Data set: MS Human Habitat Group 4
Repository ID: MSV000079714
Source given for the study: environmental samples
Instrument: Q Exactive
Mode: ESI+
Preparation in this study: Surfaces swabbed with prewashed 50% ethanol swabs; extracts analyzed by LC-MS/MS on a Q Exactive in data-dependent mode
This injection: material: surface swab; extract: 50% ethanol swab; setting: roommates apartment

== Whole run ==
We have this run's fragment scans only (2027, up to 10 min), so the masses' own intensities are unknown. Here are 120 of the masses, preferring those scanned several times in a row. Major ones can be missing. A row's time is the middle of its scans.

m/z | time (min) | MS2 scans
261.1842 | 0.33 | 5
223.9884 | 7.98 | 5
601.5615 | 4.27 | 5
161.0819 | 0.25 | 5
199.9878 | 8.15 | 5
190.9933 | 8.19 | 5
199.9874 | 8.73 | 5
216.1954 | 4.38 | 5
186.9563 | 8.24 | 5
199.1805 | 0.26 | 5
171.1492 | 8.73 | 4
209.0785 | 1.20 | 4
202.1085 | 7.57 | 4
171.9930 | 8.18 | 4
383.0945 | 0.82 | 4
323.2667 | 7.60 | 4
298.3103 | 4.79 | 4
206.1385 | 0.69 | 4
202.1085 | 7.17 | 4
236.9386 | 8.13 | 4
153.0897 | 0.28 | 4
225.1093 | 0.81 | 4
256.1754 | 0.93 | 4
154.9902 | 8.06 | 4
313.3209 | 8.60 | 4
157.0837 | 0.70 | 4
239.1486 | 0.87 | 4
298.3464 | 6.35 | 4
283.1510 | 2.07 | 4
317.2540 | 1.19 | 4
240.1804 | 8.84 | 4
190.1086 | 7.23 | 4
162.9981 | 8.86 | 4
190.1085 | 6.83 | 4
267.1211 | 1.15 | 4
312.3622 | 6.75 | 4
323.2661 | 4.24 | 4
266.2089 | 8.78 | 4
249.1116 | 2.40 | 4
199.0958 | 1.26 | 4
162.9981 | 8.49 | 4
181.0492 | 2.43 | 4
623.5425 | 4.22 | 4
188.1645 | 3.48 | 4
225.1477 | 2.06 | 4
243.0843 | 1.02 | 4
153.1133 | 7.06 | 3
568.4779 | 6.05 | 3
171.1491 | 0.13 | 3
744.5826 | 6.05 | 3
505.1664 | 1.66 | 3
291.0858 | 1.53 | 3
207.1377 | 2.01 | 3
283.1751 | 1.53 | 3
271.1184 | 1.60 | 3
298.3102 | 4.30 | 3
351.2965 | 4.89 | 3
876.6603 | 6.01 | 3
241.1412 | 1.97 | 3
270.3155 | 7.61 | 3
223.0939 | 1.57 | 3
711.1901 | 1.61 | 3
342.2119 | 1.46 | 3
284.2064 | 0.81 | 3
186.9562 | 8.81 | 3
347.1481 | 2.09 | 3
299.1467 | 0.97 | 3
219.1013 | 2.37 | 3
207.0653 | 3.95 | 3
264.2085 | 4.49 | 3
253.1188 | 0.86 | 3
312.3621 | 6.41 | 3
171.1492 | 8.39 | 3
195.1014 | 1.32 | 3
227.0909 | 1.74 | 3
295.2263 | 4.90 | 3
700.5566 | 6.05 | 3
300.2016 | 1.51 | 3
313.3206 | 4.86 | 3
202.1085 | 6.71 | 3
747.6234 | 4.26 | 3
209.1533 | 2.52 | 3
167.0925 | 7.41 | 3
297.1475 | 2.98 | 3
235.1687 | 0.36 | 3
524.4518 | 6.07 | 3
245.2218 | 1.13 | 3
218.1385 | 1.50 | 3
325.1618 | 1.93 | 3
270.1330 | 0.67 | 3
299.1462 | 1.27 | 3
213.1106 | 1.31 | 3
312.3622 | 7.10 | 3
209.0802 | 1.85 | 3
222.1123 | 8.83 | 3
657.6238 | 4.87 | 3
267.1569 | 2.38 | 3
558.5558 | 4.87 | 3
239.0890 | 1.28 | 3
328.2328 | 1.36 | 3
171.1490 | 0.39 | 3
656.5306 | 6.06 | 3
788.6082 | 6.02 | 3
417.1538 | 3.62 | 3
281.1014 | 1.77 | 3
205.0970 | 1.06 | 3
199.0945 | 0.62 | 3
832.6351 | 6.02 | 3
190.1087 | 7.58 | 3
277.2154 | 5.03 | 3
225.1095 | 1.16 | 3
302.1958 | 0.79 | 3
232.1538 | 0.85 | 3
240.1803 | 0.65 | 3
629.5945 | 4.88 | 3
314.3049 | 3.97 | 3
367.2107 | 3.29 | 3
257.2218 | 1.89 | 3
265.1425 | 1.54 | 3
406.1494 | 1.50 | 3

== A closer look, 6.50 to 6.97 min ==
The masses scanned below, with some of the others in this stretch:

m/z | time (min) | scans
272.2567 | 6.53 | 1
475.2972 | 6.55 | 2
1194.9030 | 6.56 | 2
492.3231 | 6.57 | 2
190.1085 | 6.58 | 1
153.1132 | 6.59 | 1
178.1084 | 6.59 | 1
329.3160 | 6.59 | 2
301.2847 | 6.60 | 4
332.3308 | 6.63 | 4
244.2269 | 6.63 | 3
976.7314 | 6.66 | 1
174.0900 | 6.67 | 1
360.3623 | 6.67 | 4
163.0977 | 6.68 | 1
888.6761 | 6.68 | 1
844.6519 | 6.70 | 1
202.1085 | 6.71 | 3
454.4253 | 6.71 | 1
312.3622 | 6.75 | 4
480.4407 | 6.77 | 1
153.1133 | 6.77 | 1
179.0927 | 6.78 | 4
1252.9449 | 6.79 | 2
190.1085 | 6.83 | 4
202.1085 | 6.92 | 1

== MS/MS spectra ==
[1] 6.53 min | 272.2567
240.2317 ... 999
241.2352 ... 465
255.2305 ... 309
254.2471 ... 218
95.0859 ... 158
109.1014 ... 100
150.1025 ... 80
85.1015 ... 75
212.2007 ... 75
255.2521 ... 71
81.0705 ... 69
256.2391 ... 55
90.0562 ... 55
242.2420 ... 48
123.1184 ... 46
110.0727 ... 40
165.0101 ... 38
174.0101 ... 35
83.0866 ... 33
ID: Losses from the precursor: NH3 to 255.2305, H2O to 254.2471, CH4O to 240.2317. Small ions: 85.1015 C6H13+.

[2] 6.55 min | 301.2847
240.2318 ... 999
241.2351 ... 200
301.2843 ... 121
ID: [M+H]+ of C17H36N2O2; probably lauramidopropyl dimethylamine oxide, CCCCCCCCCCCC(=O)NCCC[N+](C)(C)[O-] or a near isomer. Estimated probability 0.76. Class: Fatty Acyls.
Peak formulas, by exact mass:
  240.2318: C15H30NO+
  301.2843: precursor

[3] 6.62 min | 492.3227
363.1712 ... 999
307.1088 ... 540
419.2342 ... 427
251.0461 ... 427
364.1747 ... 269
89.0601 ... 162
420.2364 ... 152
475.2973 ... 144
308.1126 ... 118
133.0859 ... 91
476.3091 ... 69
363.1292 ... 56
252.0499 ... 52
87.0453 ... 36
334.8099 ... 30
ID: [M+NH4]+ of C28H43O4P; best candidate, uncertain: bis(2,4-ditert-butylphenyl) hydrogen phosphate, CC(C)(C)c1ccc(OP(=O)(O)Oc2ccc(C(C)(C)C)cc2C(C)(C)C)c(C(C)(C)C)c1. Estimated probability 0.62. Class: Organic phosphoric acids and derivatives.
Peak formulas, by exact mass:
  251.0461: C12H12O4P+
  307.1088: C16H20O4P+
  363.1712: C20H28O4P+
  419.2342: C24H36O4P+
  475.2973: C28H44O4P+
Chance of each structure for C28H43O4P [M+NH4]+:
  bis(2,4-ditert-butylphenyl) hydrogen phosphate, CC(C)(C)c1ccc(OP(=O)(O)Oc2ccc(C(C)(C)C)cc2C(C)(C)C)c(C(C)(C)C)c1: 0.62
  bis(2,6-ditert-butylphenyl) hydrogen phosphate, CC(C)(C)c1cccc(C(C)(C)C)c1OP(=O)(O)Oc1c(C(C)(C)C)cccc1C(C)(C)C: 0.04
  bis(3,5-ditert-butylphenyl) hydrogen phosphate, CC(C)(C)c1cc(OP(=O)(O)Oc2cc(C(C)(C)C)cc(C(C)(C)C)c2)cc(C(C)(C)C)c1: 0.03
  something else: 0.31

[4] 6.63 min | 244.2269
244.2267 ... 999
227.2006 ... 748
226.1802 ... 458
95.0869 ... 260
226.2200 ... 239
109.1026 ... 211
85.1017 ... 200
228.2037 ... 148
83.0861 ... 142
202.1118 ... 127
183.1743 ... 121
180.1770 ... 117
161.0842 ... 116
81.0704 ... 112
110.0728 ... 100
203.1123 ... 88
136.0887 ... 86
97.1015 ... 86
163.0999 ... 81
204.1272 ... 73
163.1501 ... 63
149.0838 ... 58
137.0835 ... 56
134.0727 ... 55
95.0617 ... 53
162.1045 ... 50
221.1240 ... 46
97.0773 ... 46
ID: Ion formula C14H30NO2+; adduct and structure open.

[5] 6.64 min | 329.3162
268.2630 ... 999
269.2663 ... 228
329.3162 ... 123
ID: Likely formula C19H40N2O2 ([M+H]+, ion C19H41N2O2+). Estimated probability 0.91. Class: Fatty Acyls.
Peak formulas, by exact mass:
  268.2630: C17H34NO+
  329.3162: precursor
Chance of each structure for C19H40N2O2 [M+H]+:
  N,N-dimethyl-3-(tetradecanoylamino)propan-1-amine oxide, CCCCCCCCCCCCCC(=O)NCCC[N+](C)(C)[O-]: 0.42
  something else: 0.58

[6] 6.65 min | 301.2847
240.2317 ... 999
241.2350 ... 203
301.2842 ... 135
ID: [M+H]+ of C17H36N2O2; probably lauramidopropyl dimethylamine oxide, CCCCCCCCCCCC(=O)NCCC[N+](C)(C)[O-] or a near isomer. Estimated probability 0.76. Class: Fatty Acyls.
Peak formulas, by exact mass:
  240.2317: C15H30NO+
  301.2842: precursor

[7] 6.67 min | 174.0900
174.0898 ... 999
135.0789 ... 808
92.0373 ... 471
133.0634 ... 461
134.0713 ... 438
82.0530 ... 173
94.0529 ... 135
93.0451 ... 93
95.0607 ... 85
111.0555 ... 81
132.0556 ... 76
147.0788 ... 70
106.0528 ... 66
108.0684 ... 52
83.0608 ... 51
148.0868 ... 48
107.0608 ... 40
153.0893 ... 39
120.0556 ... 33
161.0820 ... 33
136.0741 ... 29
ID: Small ions: 134.0713 C7H8N3+, 132.0556 C7H6N3+.

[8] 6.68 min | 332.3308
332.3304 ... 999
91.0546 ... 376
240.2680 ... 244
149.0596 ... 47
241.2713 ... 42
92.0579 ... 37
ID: Ion formula C23H42N+; adduct and structure open. Estimated probability 1.00. Class: Benzene and substituted derivatives.
Peak formulas, by exact mass:
  91.0546: C7H7+
  240.2680: C16H34N+
  332.3304: precursor

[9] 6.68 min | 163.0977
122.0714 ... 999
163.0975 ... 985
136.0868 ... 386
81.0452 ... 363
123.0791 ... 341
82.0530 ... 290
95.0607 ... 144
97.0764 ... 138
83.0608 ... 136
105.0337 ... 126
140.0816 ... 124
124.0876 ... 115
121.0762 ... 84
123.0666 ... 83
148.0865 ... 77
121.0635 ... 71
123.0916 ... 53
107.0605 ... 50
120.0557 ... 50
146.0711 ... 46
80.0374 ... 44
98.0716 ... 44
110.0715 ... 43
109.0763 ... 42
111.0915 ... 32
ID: Ion formula C8H11N4+; adduct and structure open. Estimated probability 1.00.
Peak formulas, by exact mass:
  81.0452: C4H5N2+
  83.0608: C4H7N2+
  95.0607: C5H7N2+
  97.0764: C5H9N2+
  98.0716: C4H8N3+
  107.0605: C6H7N2+
  109.0763: C6H9N2+
  110.0715: C5H8N3+
  120.0557: C6H6N3+
  121.0762: C7H9N2+
  122.0714: C6H8N3+
  123.0666: C5H7N4+
  123.0791: C6H9N3+•
  123.0916: C7H11N2+
  124.0876: C6H10N3+
  136.0868: C7H10N3+
  146.0711: C8H8N3+
  163.0975: precursor

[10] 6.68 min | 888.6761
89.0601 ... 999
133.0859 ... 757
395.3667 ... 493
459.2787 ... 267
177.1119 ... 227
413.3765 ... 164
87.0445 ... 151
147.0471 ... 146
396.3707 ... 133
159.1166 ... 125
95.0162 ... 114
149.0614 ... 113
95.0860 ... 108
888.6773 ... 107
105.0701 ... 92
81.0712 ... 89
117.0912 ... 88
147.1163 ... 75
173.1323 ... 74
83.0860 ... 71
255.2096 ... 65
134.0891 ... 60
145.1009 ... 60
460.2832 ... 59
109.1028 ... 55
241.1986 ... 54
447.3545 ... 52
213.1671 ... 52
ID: Small ions: 173.1323 C13H17+, 159.1166 C12H15+, 147.1163 C11H15+, 145.1009 C11H13+, 133.0859 C6H13O3+, 117.0912 C6H13O2+, 105.0701 C8H9+, 95.0860 C7H11+, 89.0601 C4H9O2+, 87.0445 C4H7O2+, 83.0860 C6H11+. Possible markers: 133.0859 (polyethylene glycol unit), 89.0601 (polyethylene glycol unit).

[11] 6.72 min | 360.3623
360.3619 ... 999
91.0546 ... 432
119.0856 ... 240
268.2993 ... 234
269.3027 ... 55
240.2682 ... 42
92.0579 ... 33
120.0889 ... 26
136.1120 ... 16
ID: Ion formula C25H46N+; adduct and structure open. Estimated probability 0.99. Class: Benzene and substituted derivatives.
Peak formulas, by exact mass:
  91.0546: C7H7+
  119.0856: C9H11+
  240.2682: C16H34N+
  268.2993: C18H38N+
  360.3619: precursor

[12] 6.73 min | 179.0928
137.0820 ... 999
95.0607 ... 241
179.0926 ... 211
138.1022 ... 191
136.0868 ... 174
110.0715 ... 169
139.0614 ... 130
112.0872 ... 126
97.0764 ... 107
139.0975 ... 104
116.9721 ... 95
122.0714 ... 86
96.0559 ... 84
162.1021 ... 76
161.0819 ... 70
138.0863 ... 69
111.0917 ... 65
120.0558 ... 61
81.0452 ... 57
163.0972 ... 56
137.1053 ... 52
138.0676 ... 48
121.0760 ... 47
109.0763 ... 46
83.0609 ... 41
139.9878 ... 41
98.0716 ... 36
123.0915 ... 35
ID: Likely formula C8H10N4O ([M+H]+, ion C8H11N4O+). Estimated probability 0.83.
Peak formulas, by exact mass:
  81.0452: C4H5N2+
  83.0609: C4H7N2+
  95.0607: C5H7N2+
  96.0559: C4H6N3+
  97.0764: C5H9N2+
  109.0763: C6H9N2+
  110.0715: C5H8N3+
  111.0917: C6H11N2+
  112.0872: C5H10N3+
  120.0558: C6H6N3+
  121.0760: C7H9N2+
  122.0714: C6H8N3+
  136.0868: C7H10N3+
  137.0820: C6H9N4+
  139.0614: C5H7N4O+
  161.0819: C8H9N4+
  179.0926: precursor

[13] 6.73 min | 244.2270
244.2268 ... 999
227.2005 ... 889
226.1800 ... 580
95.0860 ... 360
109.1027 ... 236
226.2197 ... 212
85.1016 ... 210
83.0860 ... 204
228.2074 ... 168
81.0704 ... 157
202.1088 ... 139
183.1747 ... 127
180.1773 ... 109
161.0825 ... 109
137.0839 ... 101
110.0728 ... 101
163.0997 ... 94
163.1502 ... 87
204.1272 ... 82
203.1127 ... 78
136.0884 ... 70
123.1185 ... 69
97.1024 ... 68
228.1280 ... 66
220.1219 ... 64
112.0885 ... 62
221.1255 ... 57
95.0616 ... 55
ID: Ion formula C14H30NO2+; adduct and structure open. Estimated probability 1.00.
Peak formulas, by exact mass:
  81.0704: C6H9+
  83.0860: C6H11+
  85.1016: C6H13+
  95.0860: C7H11+
  183.1747: C12H23O+
  227.2005: C14H27O2+
  244.2268: precursor

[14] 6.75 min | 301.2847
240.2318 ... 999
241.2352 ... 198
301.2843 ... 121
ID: [M+H]+ of C17H36N2O2; probably lauramidopropyl dimethylamine oxide, CCCCCCCCCCCC(=O)NCCC[N+](C)(C)[O-] or a near isomer. Estimated probability 0.76. Class: Fatty Acyls.
Peak formulas, by exact mass:
  240.2318: C15H30NO+
  301.2843: precursor

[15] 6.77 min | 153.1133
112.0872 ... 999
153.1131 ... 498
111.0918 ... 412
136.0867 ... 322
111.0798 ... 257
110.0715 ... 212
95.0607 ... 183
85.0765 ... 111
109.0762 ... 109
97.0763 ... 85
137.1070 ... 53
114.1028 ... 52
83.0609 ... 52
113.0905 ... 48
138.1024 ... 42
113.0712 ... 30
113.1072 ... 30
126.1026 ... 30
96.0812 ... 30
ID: Ion formula C7H13N4+; adduct and structure open. Estimated probability 1.00.
Peak formulas, by exact mass:
  83.0609: C4H7N2+
  85.0765: C4H9N2+
  95.0607: C5H7N2+
  97.0763: C5H9N2+
  109.0762: C6H9N2+
  110.0715: C5H8N3+
  111.0918: C6H11N2+
  112.0872: C5H10N3+
  114.1028: C5H12N3+
  136.0867: C7H10N3+
  153.1131: precursor

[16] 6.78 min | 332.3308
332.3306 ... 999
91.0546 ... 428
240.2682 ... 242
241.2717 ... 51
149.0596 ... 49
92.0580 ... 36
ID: Ion formula C23H42N+; adduct and structure open. Estimated probability 1.00. Class: Benzene and substituted derivatives.
Peak formulas, by exact mass:
  91.0546: C7H7+
  240.2682: C16H34N+
  332.3306: precursor

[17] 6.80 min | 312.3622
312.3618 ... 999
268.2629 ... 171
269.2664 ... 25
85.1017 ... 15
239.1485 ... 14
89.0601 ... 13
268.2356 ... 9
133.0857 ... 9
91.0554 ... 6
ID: Small ions: 89.0601 C4H9O2+, 85.1017 C6H13+.

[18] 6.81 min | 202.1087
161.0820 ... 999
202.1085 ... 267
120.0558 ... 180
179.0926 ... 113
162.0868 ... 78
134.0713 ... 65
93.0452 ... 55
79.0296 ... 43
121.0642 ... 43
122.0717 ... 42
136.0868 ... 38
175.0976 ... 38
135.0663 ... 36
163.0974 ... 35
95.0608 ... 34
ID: Ion formula C10H12N5+; adduct and structure open. Estimated probability 0.99.
Peak formulas, by exact mass:
  79.0296: C4H3N2+
  93.0452: C5H5N2+
  120.0558: C6H6N3+
  122.0717: C6H8N3+
  134.0713: C7H8N3+
  161.0820: C8H9N4+
  202.1085: precursor

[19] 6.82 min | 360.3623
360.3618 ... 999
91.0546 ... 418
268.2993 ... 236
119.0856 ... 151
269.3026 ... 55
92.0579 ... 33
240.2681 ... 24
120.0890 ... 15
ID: Ion formula C25H46N+; adduct and structure open. Estimated probability 1.00. Class: Benzene and substituted derivatives.
Peak formulas, by exact mass:
  91.0546: C7H7+
  119.0856: C9H11+
  240.2681: C16H34N+
  268.2993: C18H38N+
  360.3618: precursor

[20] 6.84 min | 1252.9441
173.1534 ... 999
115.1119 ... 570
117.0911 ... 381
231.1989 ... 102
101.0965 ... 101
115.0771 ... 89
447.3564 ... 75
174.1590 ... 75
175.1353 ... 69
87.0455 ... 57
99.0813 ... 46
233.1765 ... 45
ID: Small ions: 173.1534 C10H21O2+, 117.0911 C6H13O2+, 115.1119 C7H15O+, 101.0965 C6H13O+.

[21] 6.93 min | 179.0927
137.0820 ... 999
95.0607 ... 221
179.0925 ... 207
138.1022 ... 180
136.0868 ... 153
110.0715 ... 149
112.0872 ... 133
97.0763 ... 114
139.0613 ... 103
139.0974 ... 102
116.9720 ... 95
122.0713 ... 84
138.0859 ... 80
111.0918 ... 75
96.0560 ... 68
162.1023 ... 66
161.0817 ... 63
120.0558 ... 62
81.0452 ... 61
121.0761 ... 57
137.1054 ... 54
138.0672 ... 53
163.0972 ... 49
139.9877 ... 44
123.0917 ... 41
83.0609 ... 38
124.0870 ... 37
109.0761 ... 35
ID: Ion formula C8H11N4O+; adduct and structure open. Estimated probability 0.96.
Peak formulas, by exact mass:
  81.0452: C4H5N2+
  95.0607: C5H7N2+
  96.0560: C4H6N3+
  97.0763: C5H9N2+
  110.0715: C5H8N3+
  111.0918: C6H11N2+
  112.0872: C5H10N3+
  120.0558: C6H6N3+
  121.0761: C7H9N2+
  122.0713: C6H8N3+
  123.0917: C7H11N2+
  136.0868: C7H10N3+
  137.0820: C6H9N4+
  139.0613: C5H7N4O+
  161.0817: C8H9N4+
  179.0925: precursor

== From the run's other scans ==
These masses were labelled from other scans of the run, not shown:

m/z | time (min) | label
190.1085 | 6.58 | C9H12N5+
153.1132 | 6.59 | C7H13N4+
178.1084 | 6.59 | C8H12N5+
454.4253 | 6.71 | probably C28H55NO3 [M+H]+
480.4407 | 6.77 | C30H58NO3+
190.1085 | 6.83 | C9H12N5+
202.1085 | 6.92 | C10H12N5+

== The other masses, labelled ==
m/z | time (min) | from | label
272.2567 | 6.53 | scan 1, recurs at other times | not assigned (perhaps background, or a peak's tail)
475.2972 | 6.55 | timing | probably [M+H]+ of the molecule that gives 492.3231 (C28H43O4P), usually a lab contaminant
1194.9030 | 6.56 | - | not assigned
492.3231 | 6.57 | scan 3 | tentatively bis(2,4-ditert-butylphenyl) hydrogen phosphate, C28H43O4P [M+NH4]+, usually a lab contaminant
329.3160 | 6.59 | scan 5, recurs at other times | probably C19H40N2O2 [M+H]+ (perhaps background, or a peak's tail)
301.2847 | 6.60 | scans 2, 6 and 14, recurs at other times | likely lauramidopropyl dimethylamine oxide or an isomer, C17H36N2O2 [M+H]+, usually a lab contaminant (perhaps background, or a peak's tail)
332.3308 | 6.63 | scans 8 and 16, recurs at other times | C23H42N+ (perhaps background, or a peak's tail)
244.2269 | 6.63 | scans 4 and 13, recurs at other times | probably C14H30NO2+ (perhaps background, or a peak's tail)
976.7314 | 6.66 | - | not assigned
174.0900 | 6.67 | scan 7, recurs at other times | not assigned (perhaps background, or a peak's tail)
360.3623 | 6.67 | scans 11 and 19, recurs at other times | C25H46N+ (perhaps background, or a peak's tail)
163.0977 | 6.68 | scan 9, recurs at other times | C8H11N4+ (perhaps background, or a peak's tail)
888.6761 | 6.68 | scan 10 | not assigned
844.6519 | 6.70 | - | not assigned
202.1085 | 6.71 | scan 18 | C10H12N5+
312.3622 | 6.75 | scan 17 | not assigned
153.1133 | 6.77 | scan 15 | C7H13N4+
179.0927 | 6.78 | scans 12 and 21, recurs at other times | probably C8H10N4O [M+H]+ (perhaps background, or a peak's tail)
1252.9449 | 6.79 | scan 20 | not assigned

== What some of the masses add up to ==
- At 6.57 min, 2 masses probably come from one molecule, tentatively bis(2,4-ditert-butylphenyl) hydrogen phosphate (C28H43O4P), usually a lab contaminant: 492.3231 [M+NH4]+ and 475.2972 [M+H]+.